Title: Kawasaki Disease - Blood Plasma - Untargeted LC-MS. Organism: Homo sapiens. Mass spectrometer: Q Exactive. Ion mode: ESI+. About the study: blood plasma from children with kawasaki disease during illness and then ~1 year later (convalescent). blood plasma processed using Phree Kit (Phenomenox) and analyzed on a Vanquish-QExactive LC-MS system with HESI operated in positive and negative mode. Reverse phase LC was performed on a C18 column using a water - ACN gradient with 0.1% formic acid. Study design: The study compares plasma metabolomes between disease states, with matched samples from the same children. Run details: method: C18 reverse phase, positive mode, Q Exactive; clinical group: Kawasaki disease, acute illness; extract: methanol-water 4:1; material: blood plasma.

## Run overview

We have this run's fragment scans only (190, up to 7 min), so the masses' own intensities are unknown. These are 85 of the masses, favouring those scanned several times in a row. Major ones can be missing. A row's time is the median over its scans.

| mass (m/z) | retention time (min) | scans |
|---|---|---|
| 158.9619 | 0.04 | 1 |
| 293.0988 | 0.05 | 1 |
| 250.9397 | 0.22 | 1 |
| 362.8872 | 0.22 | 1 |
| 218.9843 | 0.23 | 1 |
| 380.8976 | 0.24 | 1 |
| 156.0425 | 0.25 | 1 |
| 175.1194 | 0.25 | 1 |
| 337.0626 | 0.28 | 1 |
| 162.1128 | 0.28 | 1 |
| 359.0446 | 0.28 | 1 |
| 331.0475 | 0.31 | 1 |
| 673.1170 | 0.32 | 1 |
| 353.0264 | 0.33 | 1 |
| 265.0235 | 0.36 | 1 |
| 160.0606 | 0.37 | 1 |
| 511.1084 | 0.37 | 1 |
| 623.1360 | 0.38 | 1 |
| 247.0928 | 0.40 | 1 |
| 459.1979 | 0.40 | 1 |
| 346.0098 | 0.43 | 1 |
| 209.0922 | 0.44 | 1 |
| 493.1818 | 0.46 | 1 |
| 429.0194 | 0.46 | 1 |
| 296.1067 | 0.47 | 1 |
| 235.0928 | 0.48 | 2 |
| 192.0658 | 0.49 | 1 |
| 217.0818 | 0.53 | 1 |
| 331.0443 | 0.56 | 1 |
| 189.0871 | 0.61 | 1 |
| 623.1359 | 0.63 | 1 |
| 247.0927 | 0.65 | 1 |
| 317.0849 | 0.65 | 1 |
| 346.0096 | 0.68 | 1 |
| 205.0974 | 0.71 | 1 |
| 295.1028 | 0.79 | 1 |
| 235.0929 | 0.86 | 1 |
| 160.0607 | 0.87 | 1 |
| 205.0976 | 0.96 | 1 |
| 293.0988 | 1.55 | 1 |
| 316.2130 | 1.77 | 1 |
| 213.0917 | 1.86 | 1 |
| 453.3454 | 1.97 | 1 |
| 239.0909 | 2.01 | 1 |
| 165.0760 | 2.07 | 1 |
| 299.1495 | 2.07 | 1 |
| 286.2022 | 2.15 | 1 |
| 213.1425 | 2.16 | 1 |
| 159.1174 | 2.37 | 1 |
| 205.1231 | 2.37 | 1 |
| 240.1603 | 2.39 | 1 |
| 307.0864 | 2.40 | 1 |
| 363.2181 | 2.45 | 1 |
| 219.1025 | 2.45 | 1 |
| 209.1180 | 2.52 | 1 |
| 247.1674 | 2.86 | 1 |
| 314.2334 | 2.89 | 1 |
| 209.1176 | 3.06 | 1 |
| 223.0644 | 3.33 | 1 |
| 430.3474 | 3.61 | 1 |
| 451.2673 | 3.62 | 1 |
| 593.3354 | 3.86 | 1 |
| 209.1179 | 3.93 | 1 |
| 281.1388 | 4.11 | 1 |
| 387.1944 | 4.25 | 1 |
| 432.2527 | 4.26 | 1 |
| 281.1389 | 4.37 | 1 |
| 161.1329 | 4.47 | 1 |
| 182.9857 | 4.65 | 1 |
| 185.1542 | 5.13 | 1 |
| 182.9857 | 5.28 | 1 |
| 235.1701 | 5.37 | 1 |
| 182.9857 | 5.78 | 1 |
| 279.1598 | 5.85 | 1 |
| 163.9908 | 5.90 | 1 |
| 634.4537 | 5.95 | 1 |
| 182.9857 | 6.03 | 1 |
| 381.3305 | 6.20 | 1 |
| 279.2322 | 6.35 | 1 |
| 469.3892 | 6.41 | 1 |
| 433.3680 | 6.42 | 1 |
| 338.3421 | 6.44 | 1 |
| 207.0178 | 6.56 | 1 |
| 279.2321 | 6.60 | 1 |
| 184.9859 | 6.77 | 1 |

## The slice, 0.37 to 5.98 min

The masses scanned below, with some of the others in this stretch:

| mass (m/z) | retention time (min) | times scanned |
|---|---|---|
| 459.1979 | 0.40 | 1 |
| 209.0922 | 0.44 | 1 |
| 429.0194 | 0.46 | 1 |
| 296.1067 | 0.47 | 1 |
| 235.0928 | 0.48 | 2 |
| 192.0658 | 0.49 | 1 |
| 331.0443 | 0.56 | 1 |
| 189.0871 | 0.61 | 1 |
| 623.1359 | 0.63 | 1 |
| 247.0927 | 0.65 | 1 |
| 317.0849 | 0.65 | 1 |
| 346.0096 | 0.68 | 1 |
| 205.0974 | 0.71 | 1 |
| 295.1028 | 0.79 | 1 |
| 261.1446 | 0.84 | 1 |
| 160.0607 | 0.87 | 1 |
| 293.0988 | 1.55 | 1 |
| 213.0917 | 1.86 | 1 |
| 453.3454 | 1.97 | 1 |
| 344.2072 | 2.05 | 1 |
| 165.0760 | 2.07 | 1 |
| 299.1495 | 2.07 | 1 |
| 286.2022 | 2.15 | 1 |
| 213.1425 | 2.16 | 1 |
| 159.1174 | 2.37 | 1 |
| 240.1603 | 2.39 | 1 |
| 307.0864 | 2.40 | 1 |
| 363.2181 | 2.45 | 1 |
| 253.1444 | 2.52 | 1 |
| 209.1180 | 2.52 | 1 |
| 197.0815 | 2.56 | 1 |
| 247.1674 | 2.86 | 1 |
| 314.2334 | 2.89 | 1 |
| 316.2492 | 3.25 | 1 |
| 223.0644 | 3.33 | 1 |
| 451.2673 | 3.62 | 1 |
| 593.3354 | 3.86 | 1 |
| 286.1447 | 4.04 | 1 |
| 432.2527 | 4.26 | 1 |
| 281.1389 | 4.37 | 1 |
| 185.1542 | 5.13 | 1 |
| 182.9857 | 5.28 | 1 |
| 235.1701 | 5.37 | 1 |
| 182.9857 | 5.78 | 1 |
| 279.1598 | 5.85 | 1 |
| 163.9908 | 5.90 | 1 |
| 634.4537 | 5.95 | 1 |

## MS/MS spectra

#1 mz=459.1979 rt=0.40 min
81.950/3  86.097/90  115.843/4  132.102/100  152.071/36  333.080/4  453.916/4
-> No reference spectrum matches. Candidate ion formulas, none certain: C20H31N2O10+, score 0.32. Small ions: 152.071 C8H10NO2+, 132.102 C6H14NO2+, 86.097 C5H12N+. Often a marker: 86.097 (leucine or isoleucine immonium); isomers are possible.

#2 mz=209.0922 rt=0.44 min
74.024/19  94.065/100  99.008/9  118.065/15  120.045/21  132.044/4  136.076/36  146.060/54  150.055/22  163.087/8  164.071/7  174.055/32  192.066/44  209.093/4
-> Neutral formula C10H12N2O3 ([M+H]+); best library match Kynurenine, SMILES Nc1ccccc1C(=O)CC(N)C(=O)O.
Peaks: m/z 209.093 C10H13N2O3+ precursor | m/z 192.066 C10H10NO3+ loss of NH3 | m/z 174.055 C10H8NO2+ loss of H2O + NH3 | m/z 164.071 C9H10NO2+ loss of CH3NO | m/z 163.087 C9H11N2O+ loss of CH2O2 | m/z 150.055 C8H8NO2+ loss of C2H5NO | m/z 146.060 C9H8NO+ loss of CH5NO2 | m/z 136.076 C8H10NO+ from *CC(=O)c1ccccc1N | m/z 132.044 C8H6NO+ loss of C2H7NO2 | m/z 120.045 C7H6NO+ from *C(=O)c1ccccc1N | m/z 118.065 C8H8N+ loss of C2H5NO3 | m/z 99.008 C4H3O3+ | m/z 94.065 C6H8N+ from *c1ccccc1N | m/z 74.024 C2H4NO2+

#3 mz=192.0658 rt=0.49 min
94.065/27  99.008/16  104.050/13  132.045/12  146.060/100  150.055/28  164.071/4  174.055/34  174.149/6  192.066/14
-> Appears at about the same time as scan 2, and together they fit one molecule, C10H12N2O3, as [M+H]+ there and [M+H-NH3]+ here. So this ion is probably C10H10NO3+.
Peaks: m/z 192.066 C10H10NO3+ precursor | m/z 174.055 C10H8NO2+ loss of H2O | m/z 150.055 C8H8NO2+ loss of C2H2O | m/z 146.060 C9H8NO+ loss of CH2O2 | m/z 132.045 C8H6NO+ loss of C2H4O2 | m/z 104.050 C7H6N+ loss of C3H4O3 | m/z 99.008 C4H3O3+ loss of C6H7N | m/z 94.065 C6H8N+ loss of C4H2O3

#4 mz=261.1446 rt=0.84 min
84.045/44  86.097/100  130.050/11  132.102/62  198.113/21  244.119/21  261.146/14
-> Neutral formula C11H20N2O5 ([M+H]+); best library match gamma-Glutamylleucine, SMILES CC(C)CC(NC(=O)CCC(N)C(=O)O)C(=O)O. Stereochemistry is not determined.
Peaks: m/z 261.146 C11H21N2O5+ precursor | m/z 244.119 C11H18NO5+ loss of NH3 | m/z 198.113 C10H16NO3+ loss of CH5NO2 | m/z 132.102 C6H14NO2+ | m/z 130.050 C5H8NO3+ | m/z 86.097 C5H12N+ | m/z 84.045 C4H6NO+

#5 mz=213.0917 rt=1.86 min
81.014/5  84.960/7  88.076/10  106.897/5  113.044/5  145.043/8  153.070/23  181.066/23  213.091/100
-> Ion formula C14H13O2+; adduct and structure open. (p = 0.97).
Chance of each structure for C14H14O3 [M+H-H2O]+: Kawain, COC1=CC(=O)OC(C=Cc2ccccc2)C1: 29% | something else: 71%
Peaks: m/z 213.091 C14H13O2+ precursor | m/z 181.066 C13H9O+ loss of CH4O | m/z 153.070 C12H9+ loss of C2H4O2

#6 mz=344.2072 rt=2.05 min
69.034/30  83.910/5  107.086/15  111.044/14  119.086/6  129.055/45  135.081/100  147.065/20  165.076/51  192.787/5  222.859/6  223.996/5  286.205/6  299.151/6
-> Best ion formula, uncertain: C17H30NO6+. (p = 0.64).
Peaks: m/z 165.076 C6H13O5+ | m/z 147.065 C6H11O4+ | m/z 135.081 C9H11O+ | m/z 129.055 C6H9O3+ | m/z 119.086 C9H11+ | m/z 111.044 C6H7O2+ | m/z 107.086 C8H11+ | m/z 69.034 C4H5O+

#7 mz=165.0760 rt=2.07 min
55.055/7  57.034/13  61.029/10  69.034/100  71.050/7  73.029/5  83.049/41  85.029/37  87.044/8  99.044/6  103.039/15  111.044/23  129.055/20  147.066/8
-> Ion formula C6H13O5+; adduct and structure open. (p = 1.00).
Peaks: m/z 147.066 C6H11O4+ loss of H2O | m/z 129.055 C6H9O3+ loss of 2 H2O | m/z 111.044 C6H7O2+ loss of 3 H2O | m/z 103.039 C4H7O3+ loss of C2H6O2 | m/z 99.044 C5H7O2+ | m/z 87.044 C4H7O2+ loss of C2H6O3 | m/z 85.029 C4H5O2+ | m/z 83.049 C5H7O+ | m/z 73.029 C3H5O2+ loss of C3H8O3 | m/z 71.050 C4H7O+ loss of C2H6O4 | m/z 69.034 C4H5O+ | m/z 61.029 C2H5O2+ | m/z 57.034 C3H5O+ | m/z 55.055 C4H7+

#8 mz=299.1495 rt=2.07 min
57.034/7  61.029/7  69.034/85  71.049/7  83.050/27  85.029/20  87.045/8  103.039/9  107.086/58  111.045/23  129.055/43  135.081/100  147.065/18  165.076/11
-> Likely formula C15H22O6 ([M+H]+, ion C15H23O6+). (p = 0.98).
Chance of each structure for C15H22O6 [M+H]+: Cc1ccc(C2OCC(O)C(C(O)C(O)CO)O2)cc1C: 14% | Cc1ccc(C2OC(CO)C(O)C(C(O)CO)O2)cc1C: 11% | Cc1ccc(C2OCC(O)C(C(O)C(O)CO)O2)c(C)c1: 5% | something else: 70%
Peaks: m/z 165.076 C6H13O5+ | m/z 147.065 C6H11O4+ | m/z 135.081 C9H11O+ | m/z 129.055 C6H9O3+ | m/z 111.045 C6H7O2+ | m/z 107.086 C8H11+ | m/z 103.039 C4H7O3+ | m/z 87.045 C4H7O2+ | m/z 85.029 C4H5O2+ | m/z 83.050 C5H7O+ | m/z 71.049 C4H7O+ | m/z 69.034 C4H5O+ | m/z 61.029 C2H5O2+ | m/z 57.034 C3H5O+

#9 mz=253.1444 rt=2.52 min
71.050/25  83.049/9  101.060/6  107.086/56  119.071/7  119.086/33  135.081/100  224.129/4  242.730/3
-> Likely formula C14H20O4 ([M+H]+, ion C14H21O4+). (p = 0.92). Likely class: Benzene and substituted derivatives.
Chance of each structure for C14H20O4 [M+H]+: Cc1ccc(C2OCC(CO)(CO)CO2)cc1C: 40% | something else: 60%
Peaks: m/z 135.081 C9H11O+ | m/z 119.086 C9H11+ | m/z 119.071 C5H11O3+ | m/z 107.086 C8H11+ | m/z 101.060 C5H9O2+ | m/z 83.049 C5H7O+ | m/z 71.050 C4H7O+

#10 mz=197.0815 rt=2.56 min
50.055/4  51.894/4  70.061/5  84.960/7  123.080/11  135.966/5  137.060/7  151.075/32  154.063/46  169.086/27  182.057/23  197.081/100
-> Likely formula C10H12O4 ([M+H]+, ion C10H13O4+). (p = 0.95).
Chance of each structure for C10H12O4 [M+H]+: 2,6-dimethoxy-3,5-dimethylcyclohexa-2,5-diene-1,4-dione, COC1=C(C)C(=O)C(C)=C(OC)C1=O: 7% | Aurantiogliocladin, COC1=C(OC)C(=O)C(C)=C(C)C1=O: 5% | 4,5-dimethoxy-3,6-dimethylcyclohexa-3,5-diene-1,2-dione, COC1=C(C)C(=O)C(=O)C(C)=C1OC: 4% | something else: 84%
Peaks: m/z 197.081 C10H13O4+ precursor | m/z 182.057 C9H10O4+• | m/z 169.086 C9H13O3+ loss of CO | m/z 154.063 C8H10O3+• | m/z 151.075 C9H11O2+ loss of CH2O2 | m/z 137.060 C8H9O2+ loss of C2H4O2 | m/z 123.080 C8H11O+ loss of C2H2O3

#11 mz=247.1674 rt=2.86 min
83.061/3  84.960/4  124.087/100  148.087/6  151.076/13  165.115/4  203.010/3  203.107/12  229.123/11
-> Ion formula C12H19N6+; adduct and structure open. (p = 0.92).
Peaks: m/z 165.115 C8H13N4+ loss of C4H6N2 | m/z 148.087 C8H10N3+ loss of C4H9N3 | m/z 124.087 C6H10N3+

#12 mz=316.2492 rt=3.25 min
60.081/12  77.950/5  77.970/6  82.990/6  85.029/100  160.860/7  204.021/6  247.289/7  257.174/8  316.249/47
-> acylcarnitine; CAR 10:0; C17H33NO4; [M+H]+.
Peaks: m/z 316.249 C17H34NO4+ precursor | m/z 257.174 C14H25O4+ loss of C3H9N | m/z 85.029 C4H5O2+ | m/z 60.081 C3H10N+

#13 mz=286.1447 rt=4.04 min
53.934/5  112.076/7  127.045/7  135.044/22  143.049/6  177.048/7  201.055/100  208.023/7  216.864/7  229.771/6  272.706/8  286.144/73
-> Ion formula C17H20NO3+; adduct and structure open. (p = 1.00).
Peaks: m/z 286.144 C17H20NO3+ precursor | m/z 201.055 C12H9O3+ loss of C5H11N | m/z 143.049 C10H7O+ | m/z 135.044 C8H7O2+ | m/z 112.076 C6H10NO+

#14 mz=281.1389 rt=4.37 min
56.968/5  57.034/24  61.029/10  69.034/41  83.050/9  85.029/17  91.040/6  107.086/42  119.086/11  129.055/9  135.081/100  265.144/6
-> Ion formula C15H21O5+; adduct and structure open. (p = 1.00).
Chance of each structure for C15H22O6 [M+H-H2O]+: Cc1ccc(C2OC(CO)C(O)C(C(O)CO)O2)cc1C: 27% | Cc1ccc(C2OCC(O)C(C(O)C(O)CO)O2)cc1C: 9% | Cc1ccc(C2OCC(O)C(C(O)C(O)CO)O2)c(C)c1: 7% | something else: 57%
Peaks: m/z 135.081 C9H11O+ | m/z 129.055 C6H9O3+ | m/z 119.086 C9H11+ | m/z 107.086 C8H11+ | m/z 91.040 C3H7O3+ | m/z 85.029 C4H5O2+ | m/z 83.050 C5H7O+ | m/z 69.034 C4H5O+ | m/z 61.029 C2H5O2+ | m/z 57.034 C3H5O+

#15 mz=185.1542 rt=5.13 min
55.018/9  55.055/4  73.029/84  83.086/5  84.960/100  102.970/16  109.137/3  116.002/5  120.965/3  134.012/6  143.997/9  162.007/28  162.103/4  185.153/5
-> Likely formula C11H20O2 ([M+H]+, ion C11H21O2+). Much of the strong signal is not assigned to this ion.

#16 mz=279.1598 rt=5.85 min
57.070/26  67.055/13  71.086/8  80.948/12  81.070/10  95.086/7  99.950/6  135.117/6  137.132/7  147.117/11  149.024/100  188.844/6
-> Likely formula C16H22O4 ([M+H]+, ion C16H23O4+). (p = 0.98). Likely class: Benzene and substituted derivatives.
Chance of each structure for C16H22O4 [M+H]+: O=C1CCC2(CC1)OOC1(O2)C2CC3CC(C2)CC1C3: 14% | MEHP, CCCCC(CC)COC(=O)c1ccccc1C(=O)O: 12% | Dibutyl phthalate, CCCCOC(=O)c1ccccc1C(=O)OCCCC: 9% | Octyl hydrogen phthalate, CCCCCCCCOC(=O)c1ccccc1C(=O)O: 7% | Diisobutyl phthalate, CC(C)COC(=O)c1ccccc1C(=O)OCC(C)C: 6% | something else: 52%
Peaks: m/z 149.024 C8H5O3+ | m/z 147.117 C11H15+ | m/z 137.132 C10H17+ | m/z 135.117 C10H15+ | m/z 95.086 C7H11+ | m/z 81.070 C6H9+ | m/z 71.086 C5H11+ | m/z 67.055 C5H7+ | m/z 57.070 C4H9+

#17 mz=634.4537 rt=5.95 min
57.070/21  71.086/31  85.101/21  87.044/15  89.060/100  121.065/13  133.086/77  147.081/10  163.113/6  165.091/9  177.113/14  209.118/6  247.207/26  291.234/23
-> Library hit: Nonoxynol-9; C33H60O10; [M+NH4]+; CCCCCCCCCc1ccc(OCCOCCOCCOCCOCCOCCOCCOCCOCCO)cc1.
Peaks: m/z 291.234 C19H31O2+ from *CCOCCOc1ccc(CCCCCCCCC)cc1 | m/z 247.207 C17H27O+ from *CCOc1ccc(CCCCCCCCC)cc1 | m/z 209.118 C12H17O3+ | m/z 177.113 C8H17O4+ from *CCOCCOCCOCCO | m/z 165.091 C10H13O2+ | m/z 163.113 C11H15O+ | m/z 147.081 C10H11O+ | m/z 133.086 C6H13O3+ from *CCOCCOCCO | m/z 121.065 C8H9O+ | m/z 89.060 C4H9O2+ from *CCOCCO | m/z 87.044 C4H7O2+ | m/z 85.101 C6H13+ from *CCCCCC | m/z 71.086 C5H11+ from *CCCCC | m/z 57.070 C4H9+ from *CCCC

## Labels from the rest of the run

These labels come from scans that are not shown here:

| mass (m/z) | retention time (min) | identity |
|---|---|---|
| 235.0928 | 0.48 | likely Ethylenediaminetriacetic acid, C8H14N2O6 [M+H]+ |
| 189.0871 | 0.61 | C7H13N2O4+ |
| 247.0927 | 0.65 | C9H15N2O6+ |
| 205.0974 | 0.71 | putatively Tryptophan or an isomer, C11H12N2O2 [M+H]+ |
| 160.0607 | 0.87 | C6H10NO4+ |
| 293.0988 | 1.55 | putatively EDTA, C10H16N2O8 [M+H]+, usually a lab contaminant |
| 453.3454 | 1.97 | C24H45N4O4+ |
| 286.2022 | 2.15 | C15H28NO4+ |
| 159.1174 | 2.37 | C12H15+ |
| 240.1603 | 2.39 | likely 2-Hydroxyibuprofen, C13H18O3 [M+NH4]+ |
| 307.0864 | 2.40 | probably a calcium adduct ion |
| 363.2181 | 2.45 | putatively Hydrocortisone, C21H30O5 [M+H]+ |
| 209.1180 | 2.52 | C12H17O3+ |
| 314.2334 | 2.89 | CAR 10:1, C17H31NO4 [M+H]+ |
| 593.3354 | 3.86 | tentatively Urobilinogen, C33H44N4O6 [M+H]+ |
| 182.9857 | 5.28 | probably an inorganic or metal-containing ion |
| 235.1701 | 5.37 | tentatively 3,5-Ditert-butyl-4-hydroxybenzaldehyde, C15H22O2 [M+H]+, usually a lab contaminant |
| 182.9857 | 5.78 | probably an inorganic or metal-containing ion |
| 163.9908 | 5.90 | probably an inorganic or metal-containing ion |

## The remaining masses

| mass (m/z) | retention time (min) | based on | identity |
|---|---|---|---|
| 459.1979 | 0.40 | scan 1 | not assigned |
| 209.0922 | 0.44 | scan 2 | putatively Kynurenine, C10H12N2O3 [M+H]+ |
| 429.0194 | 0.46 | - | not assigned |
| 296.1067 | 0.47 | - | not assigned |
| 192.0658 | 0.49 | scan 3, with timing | probably [M+H-NH3]+ of the molecule that gives 209.0922 (putatively Kynurenine) |
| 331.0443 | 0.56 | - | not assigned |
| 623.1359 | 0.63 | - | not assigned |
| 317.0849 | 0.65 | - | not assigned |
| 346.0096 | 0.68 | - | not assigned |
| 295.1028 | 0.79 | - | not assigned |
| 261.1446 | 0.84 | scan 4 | putatively gamma-Glutamylleucine or an isomer, C11H20N2O5 [M+H]+ |
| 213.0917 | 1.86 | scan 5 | C14H13O2+ |
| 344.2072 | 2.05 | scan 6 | tentatively C17H30NO6+ |
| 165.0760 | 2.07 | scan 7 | C6H13O5+ |
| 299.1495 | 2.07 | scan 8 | probably C15H22O6 [M+H]+ |
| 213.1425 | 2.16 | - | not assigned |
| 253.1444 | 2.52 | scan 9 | probably C14H20O4 [M+H]+ |
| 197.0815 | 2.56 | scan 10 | probably C10H12O4 [M+H]+ |
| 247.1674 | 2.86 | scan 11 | C12H19N6+ |
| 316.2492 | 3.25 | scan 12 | CAR 10:0, C17H33NO4 [M+H]+ |
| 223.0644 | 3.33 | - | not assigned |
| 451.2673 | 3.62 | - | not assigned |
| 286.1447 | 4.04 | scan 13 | C17H20NO3+ |
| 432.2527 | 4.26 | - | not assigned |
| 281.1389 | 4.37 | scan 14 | C15H21O5+ |
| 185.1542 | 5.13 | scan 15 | probably C11H20O2 [M+H]+ (the spectrum may be mixed) |
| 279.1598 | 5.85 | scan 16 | probably C16H22O4 [M+H]+ |
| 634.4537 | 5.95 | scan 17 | putatively Nonoxynol-9, C33H60O10 [M+NH4]+, usually a lab contaminant |

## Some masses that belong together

- At 0.44 min, 2 masses probably come from one molecule, putatively Kynurenine (C10H12N2O3): 209.0922 [M+H]+ and 192.0658 [M+H-NH3]+.